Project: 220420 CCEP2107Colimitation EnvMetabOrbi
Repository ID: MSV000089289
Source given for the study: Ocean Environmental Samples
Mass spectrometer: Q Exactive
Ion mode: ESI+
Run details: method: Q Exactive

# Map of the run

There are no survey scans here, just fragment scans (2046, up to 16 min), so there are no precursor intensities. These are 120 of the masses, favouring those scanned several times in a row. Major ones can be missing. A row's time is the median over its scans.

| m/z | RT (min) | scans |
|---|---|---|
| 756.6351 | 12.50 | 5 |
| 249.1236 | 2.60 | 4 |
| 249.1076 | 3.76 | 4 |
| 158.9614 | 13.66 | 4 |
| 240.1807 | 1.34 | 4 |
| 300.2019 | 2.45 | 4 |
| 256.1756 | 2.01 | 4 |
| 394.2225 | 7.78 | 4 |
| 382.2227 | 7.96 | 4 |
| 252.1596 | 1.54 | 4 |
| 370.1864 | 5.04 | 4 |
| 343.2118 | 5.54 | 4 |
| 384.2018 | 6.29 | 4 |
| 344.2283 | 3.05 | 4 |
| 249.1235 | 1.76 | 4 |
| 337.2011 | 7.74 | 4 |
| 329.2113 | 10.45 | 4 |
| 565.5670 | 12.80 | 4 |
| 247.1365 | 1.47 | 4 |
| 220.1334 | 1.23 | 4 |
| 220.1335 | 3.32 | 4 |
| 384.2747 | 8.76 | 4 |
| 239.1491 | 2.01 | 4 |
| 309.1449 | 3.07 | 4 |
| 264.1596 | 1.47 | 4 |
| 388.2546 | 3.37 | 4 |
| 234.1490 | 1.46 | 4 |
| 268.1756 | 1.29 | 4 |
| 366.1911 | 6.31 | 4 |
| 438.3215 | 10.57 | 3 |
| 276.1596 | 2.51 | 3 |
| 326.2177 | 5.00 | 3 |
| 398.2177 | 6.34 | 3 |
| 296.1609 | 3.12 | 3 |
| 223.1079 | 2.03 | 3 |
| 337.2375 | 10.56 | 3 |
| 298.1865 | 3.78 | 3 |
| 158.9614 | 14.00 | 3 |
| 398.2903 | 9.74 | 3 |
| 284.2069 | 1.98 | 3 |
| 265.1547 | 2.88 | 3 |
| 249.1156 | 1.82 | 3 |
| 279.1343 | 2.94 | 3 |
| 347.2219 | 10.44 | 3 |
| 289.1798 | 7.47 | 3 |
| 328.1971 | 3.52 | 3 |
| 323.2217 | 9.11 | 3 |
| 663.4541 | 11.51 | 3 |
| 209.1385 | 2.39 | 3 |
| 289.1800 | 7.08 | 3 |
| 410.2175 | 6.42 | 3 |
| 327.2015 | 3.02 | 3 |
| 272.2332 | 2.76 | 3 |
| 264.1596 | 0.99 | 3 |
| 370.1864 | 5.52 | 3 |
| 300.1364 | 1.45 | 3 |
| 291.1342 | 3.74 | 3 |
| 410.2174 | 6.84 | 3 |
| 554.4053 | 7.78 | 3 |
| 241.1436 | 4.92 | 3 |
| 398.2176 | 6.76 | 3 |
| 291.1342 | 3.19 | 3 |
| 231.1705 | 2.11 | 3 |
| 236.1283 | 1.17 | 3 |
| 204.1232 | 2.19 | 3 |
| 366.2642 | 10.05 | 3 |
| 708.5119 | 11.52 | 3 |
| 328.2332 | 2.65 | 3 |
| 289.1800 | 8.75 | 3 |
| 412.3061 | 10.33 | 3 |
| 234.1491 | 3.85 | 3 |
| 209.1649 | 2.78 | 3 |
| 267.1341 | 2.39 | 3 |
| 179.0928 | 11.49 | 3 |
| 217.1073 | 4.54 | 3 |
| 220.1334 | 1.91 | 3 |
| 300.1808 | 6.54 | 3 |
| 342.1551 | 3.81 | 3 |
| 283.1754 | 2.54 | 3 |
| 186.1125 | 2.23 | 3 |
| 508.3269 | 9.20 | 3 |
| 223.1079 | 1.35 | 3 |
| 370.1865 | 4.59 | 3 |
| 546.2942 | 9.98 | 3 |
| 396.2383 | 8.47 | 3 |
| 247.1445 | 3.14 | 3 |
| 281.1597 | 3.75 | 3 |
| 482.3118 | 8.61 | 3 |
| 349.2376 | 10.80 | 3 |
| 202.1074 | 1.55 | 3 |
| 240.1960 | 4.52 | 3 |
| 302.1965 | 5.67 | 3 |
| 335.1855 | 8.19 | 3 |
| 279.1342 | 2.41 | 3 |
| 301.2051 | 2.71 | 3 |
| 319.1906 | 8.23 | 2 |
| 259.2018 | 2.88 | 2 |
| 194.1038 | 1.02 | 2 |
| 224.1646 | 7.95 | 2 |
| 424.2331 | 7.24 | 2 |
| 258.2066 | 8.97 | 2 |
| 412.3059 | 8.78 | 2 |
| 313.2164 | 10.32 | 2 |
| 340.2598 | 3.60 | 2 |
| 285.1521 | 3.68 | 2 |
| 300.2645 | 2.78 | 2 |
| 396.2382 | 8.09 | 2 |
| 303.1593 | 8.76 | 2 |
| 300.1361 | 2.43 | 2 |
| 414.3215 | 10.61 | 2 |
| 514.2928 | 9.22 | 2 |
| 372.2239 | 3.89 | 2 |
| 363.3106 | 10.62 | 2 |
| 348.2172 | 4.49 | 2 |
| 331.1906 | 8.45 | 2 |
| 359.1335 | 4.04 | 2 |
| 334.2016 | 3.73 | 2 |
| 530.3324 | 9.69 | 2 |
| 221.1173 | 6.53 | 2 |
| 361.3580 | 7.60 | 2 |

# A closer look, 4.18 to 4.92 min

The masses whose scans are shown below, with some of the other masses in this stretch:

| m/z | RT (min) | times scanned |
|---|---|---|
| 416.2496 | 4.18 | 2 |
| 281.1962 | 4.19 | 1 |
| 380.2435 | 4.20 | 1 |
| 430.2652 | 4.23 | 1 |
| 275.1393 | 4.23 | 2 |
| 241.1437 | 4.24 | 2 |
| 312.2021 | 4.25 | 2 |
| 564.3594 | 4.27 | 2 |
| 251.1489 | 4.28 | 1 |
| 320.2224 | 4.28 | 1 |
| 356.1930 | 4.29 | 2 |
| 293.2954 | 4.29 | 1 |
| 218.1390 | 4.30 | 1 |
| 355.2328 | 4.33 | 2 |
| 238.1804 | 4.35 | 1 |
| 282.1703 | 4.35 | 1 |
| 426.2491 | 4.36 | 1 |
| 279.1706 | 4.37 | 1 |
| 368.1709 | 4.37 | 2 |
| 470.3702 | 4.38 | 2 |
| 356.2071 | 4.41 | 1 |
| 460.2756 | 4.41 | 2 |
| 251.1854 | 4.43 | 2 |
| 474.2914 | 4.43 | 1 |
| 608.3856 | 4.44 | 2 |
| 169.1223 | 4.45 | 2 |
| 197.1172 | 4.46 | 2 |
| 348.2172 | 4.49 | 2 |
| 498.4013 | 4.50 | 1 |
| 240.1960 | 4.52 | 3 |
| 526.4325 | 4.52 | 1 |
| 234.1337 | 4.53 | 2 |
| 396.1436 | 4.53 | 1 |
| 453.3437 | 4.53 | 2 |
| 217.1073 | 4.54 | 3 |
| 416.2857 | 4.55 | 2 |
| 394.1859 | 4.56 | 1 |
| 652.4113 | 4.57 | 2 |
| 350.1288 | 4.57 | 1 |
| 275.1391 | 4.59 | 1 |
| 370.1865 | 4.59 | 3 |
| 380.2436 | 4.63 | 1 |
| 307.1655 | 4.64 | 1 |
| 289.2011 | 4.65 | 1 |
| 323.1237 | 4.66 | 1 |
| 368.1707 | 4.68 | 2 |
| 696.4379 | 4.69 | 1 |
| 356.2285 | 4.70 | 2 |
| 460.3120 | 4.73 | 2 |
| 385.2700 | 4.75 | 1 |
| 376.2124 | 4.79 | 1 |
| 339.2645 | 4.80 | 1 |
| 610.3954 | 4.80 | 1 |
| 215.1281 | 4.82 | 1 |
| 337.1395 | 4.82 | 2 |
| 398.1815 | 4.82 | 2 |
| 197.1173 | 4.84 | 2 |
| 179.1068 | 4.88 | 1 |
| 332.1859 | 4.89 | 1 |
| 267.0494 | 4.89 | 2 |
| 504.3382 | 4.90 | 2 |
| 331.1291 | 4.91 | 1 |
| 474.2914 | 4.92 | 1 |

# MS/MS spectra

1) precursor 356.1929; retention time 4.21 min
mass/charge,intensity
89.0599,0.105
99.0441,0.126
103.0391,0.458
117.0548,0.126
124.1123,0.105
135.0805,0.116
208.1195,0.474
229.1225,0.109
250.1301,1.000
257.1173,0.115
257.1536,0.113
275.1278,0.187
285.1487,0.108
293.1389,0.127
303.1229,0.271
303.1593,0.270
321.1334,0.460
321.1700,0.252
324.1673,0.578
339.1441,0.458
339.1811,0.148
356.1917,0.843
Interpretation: Losses from the precursor: CH4O to 324.1673. Tentative composition C14H30NO9+. This scan alone may not settle the call.

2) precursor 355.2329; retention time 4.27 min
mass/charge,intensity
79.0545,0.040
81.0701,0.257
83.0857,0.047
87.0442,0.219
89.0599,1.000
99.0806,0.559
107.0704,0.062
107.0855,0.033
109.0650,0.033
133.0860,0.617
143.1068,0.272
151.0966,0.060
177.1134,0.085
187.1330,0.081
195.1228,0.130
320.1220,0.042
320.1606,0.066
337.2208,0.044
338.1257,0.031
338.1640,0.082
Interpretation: C16H35O8+; most likely C16H34O8 as [M+H]+. No structure assigned. Likely class: Organooxygen compounds.
Possible structures for C16H34O8 [M+H]+ (probability): CCC(CO)(COCCOCCO)COCCOCCOCCO (in silico) (0.15); none of these (0.85)

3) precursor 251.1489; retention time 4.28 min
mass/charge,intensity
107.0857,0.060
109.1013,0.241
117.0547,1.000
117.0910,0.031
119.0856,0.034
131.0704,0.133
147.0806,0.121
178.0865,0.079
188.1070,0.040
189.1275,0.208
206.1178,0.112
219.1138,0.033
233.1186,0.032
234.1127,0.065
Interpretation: C11H23O6+; most likely C11H22O6 as [M+H]+. No structure assigned.

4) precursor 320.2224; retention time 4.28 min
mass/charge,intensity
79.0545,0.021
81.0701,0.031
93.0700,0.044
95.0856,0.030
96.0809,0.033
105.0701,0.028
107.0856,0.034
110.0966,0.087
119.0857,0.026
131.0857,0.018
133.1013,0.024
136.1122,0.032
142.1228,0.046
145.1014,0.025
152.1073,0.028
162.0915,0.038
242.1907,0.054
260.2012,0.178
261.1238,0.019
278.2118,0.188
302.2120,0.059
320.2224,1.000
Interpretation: Ion formula C19H30NO3+; adduct and structure open.

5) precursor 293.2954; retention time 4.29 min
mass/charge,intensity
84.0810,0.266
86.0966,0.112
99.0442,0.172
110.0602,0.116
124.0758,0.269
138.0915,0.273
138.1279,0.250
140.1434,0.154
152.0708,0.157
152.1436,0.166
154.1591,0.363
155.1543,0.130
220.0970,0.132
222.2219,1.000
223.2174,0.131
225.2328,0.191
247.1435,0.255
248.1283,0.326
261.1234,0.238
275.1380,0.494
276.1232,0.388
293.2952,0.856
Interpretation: Losses from the precursor: C5H8 to 225.2328. Tentative composition C19H37N2+. This scan alone may not settle the call.

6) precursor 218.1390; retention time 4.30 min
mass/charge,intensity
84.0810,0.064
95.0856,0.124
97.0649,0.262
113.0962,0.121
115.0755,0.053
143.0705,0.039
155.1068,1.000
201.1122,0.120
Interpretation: Ion formula C10H20NO4+; adduct and structure open.

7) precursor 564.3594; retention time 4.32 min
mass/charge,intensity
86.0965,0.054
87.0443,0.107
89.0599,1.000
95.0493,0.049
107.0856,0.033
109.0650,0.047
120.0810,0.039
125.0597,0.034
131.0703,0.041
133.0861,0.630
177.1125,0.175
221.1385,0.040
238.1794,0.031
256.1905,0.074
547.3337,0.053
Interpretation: Ion formula C24H54NO13+; adduct and structure open. Likely class: Organooxygen compounds.

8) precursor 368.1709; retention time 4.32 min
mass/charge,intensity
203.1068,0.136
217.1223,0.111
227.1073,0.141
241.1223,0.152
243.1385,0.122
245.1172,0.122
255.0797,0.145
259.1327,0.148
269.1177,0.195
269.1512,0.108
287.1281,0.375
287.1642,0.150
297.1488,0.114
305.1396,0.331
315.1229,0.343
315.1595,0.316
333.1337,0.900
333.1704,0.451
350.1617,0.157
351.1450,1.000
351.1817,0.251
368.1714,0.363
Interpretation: C18H26NO7+; most likely C18H22O7 as [M+NH4]+. No structure assigned.

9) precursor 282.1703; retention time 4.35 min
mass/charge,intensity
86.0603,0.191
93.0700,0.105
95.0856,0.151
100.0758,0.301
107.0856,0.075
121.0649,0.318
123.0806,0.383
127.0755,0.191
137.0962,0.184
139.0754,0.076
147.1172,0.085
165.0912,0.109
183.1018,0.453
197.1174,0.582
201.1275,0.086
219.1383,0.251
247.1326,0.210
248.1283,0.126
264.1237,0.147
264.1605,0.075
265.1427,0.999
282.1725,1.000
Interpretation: Losses from the precursor: NH3 to 265.1427, H2O + NH3 to 247.1326. Low-mass fragments fit 127.0755 C7H11O2+, 123.0806 C8H11O+, 121.0649 C8H9O+, 100.0758 C5H10NO+, 86.0603 C4H8NO+.

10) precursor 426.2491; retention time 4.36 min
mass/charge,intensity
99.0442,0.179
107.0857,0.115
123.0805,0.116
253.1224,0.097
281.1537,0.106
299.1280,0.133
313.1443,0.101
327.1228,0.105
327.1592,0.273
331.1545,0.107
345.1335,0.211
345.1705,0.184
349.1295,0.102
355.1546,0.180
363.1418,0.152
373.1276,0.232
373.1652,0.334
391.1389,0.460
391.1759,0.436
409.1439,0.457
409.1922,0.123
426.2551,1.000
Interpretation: Low-mass fragments fit 123.0805 C8H11O+, 107.0857 C8H11+, 99.0442 C5H7O2+.

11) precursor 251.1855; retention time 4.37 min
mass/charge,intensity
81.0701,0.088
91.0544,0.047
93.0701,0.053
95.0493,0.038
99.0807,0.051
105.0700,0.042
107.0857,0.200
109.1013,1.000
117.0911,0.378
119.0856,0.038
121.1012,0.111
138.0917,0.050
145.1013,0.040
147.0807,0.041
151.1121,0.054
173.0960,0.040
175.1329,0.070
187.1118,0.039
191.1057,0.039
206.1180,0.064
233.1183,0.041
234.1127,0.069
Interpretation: C12H27O5+; most likely C12H26O5 as [M+H]+. No structure assigned.

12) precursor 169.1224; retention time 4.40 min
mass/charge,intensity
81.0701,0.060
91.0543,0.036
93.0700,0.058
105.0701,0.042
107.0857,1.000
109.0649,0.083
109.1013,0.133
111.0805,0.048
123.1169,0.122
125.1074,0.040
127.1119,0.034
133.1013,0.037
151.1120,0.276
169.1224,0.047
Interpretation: C10H17O2+; most likely C10H16O2 as [M+H]+. No structure assigned.

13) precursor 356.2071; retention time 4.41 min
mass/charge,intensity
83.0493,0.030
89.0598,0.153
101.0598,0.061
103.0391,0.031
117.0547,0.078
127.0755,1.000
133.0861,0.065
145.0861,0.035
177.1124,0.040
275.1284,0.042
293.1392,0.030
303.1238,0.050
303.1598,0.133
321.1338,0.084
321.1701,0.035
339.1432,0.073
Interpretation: Tentative composition C18H30NO6+.

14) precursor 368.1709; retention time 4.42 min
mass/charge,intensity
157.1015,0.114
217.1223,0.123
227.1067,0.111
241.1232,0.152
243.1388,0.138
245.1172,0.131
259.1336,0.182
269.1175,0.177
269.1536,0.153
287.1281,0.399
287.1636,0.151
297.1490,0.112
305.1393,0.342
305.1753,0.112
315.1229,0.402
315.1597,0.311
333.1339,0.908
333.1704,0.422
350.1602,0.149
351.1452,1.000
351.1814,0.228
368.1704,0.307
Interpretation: C18H26NO7+; most likely C18H22O7 as [M+NH4]+. No structure assigned.

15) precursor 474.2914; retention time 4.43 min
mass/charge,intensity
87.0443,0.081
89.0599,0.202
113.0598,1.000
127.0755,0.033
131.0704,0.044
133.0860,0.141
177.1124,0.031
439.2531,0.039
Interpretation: C20H44NO11+; most likely C20H40O11 as [M+NH4]+. No structure assigned.

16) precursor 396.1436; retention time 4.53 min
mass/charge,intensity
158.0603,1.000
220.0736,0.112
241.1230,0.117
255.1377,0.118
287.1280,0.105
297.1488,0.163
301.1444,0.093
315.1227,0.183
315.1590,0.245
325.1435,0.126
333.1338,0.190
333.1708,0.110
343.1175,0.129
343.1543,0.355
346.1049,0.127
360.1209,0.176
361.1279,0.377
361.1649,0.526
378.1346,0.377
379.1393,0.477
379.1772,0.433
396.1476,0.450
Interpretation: Ion formula C22H22NO6+; adduct and structure open. This scan alone may not settle the call.

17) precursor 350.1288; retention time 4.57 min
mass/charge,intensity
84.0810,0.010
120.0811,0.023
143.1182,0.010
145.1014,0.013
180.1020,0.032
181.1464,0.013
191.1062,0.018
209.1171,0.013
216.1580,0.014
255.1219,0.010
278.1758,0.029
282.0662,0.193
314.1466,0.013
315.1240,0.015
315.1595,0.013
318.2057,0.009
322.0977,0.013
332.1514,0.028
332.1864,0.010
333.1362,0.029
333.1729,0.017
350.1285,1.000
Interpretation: Losses from the precursor: C5H8 to 282.0662. Low-mass fragments fit 143.1182 C7H15N2O+, 120.0811 C8H10N+, 84.0810 C5H10N+.

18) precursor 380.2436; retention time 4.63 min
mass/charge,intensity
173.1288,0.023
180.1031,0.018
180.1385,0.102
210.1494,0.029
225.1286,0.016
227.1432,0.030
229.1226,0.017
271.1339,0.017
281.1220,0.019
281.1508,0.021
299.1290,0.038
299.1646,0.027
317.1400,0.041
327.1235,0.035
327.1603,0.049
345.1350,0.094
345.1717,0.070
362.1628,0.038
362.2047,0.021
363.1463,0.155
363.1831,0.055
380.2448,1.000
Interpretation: Reads as calcium adduct ion (CaC15H38N3O5+).

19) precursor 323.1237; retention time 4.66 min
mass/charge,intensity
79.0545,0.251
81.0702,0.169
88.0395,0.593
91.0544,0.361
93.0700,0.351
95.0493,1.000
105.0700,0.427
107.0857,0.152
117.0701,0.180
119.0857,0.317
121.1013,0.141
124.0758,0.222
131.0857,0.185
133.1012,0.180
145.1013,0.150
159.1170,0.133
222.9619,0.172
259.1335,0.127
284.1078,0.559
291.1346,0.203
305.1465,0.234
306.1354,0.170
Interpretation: Low-mass fragments fit 105.0700 C8H9+, 95.0493 C6H7O+, 93.0700 C7H9+, 91.0544 C7H7+, 88.0395 C3H6NO2+.

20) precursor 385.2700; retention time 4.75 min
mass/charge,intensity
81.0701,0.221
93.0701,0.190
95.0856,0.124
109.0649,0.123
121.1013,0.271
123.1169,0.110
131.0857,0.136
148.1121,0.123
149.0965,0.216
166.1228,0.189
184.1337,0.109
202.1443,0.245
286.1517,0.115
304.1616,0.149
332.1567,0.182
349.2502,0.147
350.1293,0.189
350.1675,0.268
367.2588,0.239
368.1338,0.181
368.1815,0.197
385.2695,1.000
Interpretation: Losses from the precursor: H2O to 367.2588, 2 H2O to 349.2502. Tentative composition C20H37N2O5+.

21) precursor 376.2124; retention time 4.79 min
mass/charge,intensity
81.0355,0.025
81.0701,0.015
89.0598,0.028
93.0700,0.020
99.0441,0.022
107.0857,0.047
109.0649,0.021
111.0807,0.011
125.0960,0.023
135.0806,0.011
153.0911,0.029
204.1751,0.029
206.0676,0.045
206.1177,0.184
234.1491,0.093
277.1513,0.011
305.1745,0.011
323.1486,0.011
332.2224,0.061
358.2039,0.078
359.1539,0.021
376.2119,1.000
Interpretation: Losses from the precursor: CO2 to 332.2224. C21H30NO5+; most likely C21H29NO5 as [M+H]+. No structure assigned.
Possible structures for C21H29NO5 [M+H]+ (probability): CCC1C2C(CCCN3C(C4CCC(=O)O4)CCC23)OC12C=C(C)C(=O)O2 (0.27); none of these (0.73)

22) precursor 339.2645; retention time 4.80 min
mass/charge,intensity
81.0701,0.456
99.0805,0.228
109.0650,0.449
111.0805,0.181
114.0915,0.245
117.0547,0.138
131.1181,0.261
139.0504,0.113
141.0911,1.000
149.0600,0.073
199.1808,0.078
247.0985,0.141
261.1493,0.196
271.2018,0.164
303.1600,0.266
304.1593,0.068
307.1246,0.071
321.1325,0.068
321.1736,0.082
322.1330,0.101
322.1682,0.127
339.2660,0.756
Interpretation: Losses from the precursor: C5H8 to 271.2018. Tentative composition C19H35N2O3+.

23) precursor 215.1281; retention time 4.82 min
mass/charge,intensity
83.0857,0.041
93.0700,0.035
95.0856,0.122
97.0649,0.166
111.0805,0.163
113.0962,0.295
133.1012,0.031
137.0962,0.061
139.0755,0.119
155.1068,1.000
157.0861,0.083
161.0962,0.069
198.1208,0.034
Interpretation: Losses from the precursor: C2H4O2 to 155.1068. Tentatively 8,10-dioxoundecanoic acid, CC(=O)CC(=O)CCCCCCC(=O)O (C11H18O4, [M+H]+). Likely class: Keto acids and derivatives.
Possible structures for C11H18O4 [M+H]+ (probability): 8,10-dioxoundecanoic acid, CC(=O)CC(=O)CCCCCCC(=O)O (0.60); 6,8-dioxononyl acetate, CC(=O)CC(=O)CCCCCOC(C)=O (0.03); none of these (0.37)

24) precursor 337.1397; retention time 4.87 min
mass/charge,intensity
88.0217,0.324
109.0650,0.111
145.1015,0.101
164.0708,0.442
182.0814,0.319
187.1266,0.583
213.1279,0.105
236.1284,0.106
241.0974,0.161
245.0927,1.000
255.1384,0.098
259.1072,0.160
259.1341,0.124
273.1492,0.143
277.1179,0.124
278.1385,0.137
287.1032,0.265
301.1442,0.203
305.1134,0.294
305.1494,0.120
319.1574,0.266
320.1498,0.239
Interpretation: Losses from the precursor: CH4O to 305.1134, C2H4O2 to 277.1179. Low-mass fragments fit 109.0650 C7H9O+.

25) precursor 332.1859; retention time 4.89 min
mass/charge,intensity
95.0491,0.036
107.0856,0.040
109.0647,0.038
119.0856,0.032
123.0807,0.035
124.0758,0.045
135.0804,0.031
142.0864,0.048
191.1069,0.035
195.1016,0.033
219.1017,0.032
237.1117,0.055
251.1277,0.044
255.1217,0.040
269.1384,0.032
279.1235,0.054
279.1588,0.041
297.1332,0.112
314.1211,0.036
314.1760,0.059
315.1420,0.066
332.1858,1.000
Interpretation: Losses from the precursor: H2O to 314.1760. Tentative composition C19H26NO4+.

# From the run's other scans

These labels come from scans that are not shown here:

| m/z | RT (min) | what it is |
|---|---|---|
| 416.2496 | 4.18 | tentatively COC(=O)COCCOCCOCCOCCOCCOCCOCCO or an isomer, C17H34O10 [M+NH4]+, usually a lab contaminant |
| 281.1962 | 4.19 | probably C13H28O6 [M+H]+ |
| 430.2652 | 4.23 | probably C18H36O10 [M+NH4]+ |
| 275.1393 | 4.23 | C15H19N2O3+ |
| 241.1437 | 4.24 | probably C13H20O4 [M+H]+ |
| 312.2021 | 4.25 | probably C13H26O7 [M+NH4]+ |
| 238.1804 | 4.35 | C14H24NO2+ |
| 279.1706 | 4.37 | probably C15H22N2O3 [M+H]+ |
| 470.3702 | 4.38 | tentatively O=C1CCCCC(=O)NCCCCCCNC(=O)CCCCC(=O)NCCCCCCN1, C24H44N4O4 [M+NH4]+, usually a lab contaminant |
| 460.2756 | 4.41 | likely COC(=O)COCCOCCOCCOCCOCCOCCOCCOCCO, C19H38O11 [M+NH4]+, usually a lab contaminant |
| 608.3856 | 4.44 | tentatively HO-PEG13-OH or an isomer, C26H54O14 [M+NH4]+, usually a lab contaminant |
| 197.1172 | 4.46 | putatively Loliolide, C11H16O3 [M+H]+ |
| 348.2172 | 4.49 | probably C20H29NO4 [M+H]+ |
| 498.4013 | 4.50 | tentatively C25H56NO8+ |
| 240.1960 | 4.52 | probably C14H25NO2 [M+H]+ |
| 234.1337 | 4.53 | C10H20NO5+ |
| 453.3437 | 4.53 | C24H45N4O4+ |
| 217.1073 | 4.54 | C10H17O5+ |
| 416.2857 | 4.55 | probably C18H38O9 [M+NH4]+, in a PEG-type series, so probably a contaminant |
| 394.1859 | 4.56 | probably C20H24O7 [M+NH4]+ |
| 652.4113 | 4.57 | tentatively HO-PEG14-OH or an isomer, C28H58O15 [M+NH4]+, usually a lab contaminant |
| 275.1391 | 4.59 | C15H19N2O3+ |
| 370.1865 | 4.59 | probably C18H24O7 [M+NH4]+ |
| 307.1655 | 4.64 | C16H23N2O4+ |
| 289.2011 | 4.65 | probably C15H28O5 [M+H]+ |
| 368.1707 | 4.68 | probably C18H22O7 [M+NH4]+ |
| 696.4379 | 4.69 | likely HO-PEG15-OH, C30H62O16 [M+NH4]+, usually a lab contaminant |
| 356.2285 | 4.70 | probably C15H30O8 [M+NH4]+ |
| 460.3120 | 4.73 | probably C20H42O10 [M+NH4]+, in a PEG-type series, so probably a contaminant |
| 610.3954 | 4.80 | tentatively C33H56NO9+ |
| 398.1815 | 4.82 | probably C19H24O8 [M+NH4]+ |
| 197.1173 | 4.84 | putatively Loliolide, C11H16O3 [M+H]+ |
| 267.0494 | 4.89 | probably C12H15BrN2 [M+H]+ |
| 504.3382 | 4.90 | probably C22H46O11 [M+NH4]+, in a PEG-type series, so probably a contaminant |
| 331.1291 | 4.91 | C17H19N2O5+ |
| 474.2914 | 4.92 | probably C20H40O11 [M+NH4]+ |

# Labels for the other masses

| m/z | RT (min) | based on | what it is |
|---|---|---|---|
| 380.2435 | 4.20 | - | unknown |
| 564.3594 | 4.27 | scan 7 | C24H54NO13+, in a PEG-type series, so probably a contaminant |
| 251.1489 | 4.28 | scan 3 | probably C11H22O6 [M+H]+ |
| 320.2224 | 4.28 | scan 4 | C19H30NO3+ |
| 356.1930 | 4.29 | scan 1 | tentatively C14H30NO9+ |
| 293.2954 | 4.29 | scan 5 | tentatively C19H37N2+ |
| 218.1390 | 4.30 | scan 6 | C10H20NO4+ |
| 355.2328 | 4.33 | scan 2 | probably C16H34O8 [M+H]+, in a PEG-type series, so probably a contaminant |
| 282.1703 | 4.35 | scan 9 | unknown |
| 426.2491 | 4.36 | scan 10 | unknown |
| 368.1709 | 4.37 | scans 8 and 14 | probably C18H22O7 [M+NH4]+ |
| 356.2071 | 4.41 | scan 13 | tentatively C18H30NO6+ |
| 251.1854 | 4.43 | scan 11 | probably C12H26O5 [M+H]+ |
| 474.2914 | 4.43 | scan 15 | probably C20H40O11 [M+NH4]+ |
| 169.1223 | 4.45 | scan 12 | probably C10H16O2 [M+H]+ |
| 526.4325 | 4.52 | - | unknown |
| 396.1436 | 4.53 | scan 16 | probably C22H22NO6+ |
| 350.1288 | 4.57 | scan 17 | unknown |
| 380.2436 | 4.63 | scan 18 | probably a calcium adduct ion |
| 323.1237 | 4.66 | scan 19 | unknown |
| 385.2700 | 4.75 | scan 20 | tentatively C20H37N2O5+ |
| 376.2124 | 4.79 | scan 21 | probably C21H29NO5 [M+H]+ |
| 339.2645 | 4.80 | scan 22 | tentatively C19H35N2O3+ |
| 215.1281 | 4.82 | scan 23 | tentatively 8,10-dioxoundecanoic acid, C11H18O4 [M+H]+ |
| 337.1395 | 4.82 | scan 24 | unknown |
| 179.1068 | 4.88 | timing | probably [M+H-H2O]+ of the molecule that gives 197.1173 (putatively Loliolide) |
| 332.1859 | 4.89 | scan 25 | tentatively C19H26NO4+ |

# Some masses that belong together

- At 4.84 min, 2 masses probably come from one molecule, putatively Loliolide (C11H16O3): 197.1173 [M+H]+ and 179.1068 [M+H-H2O]+.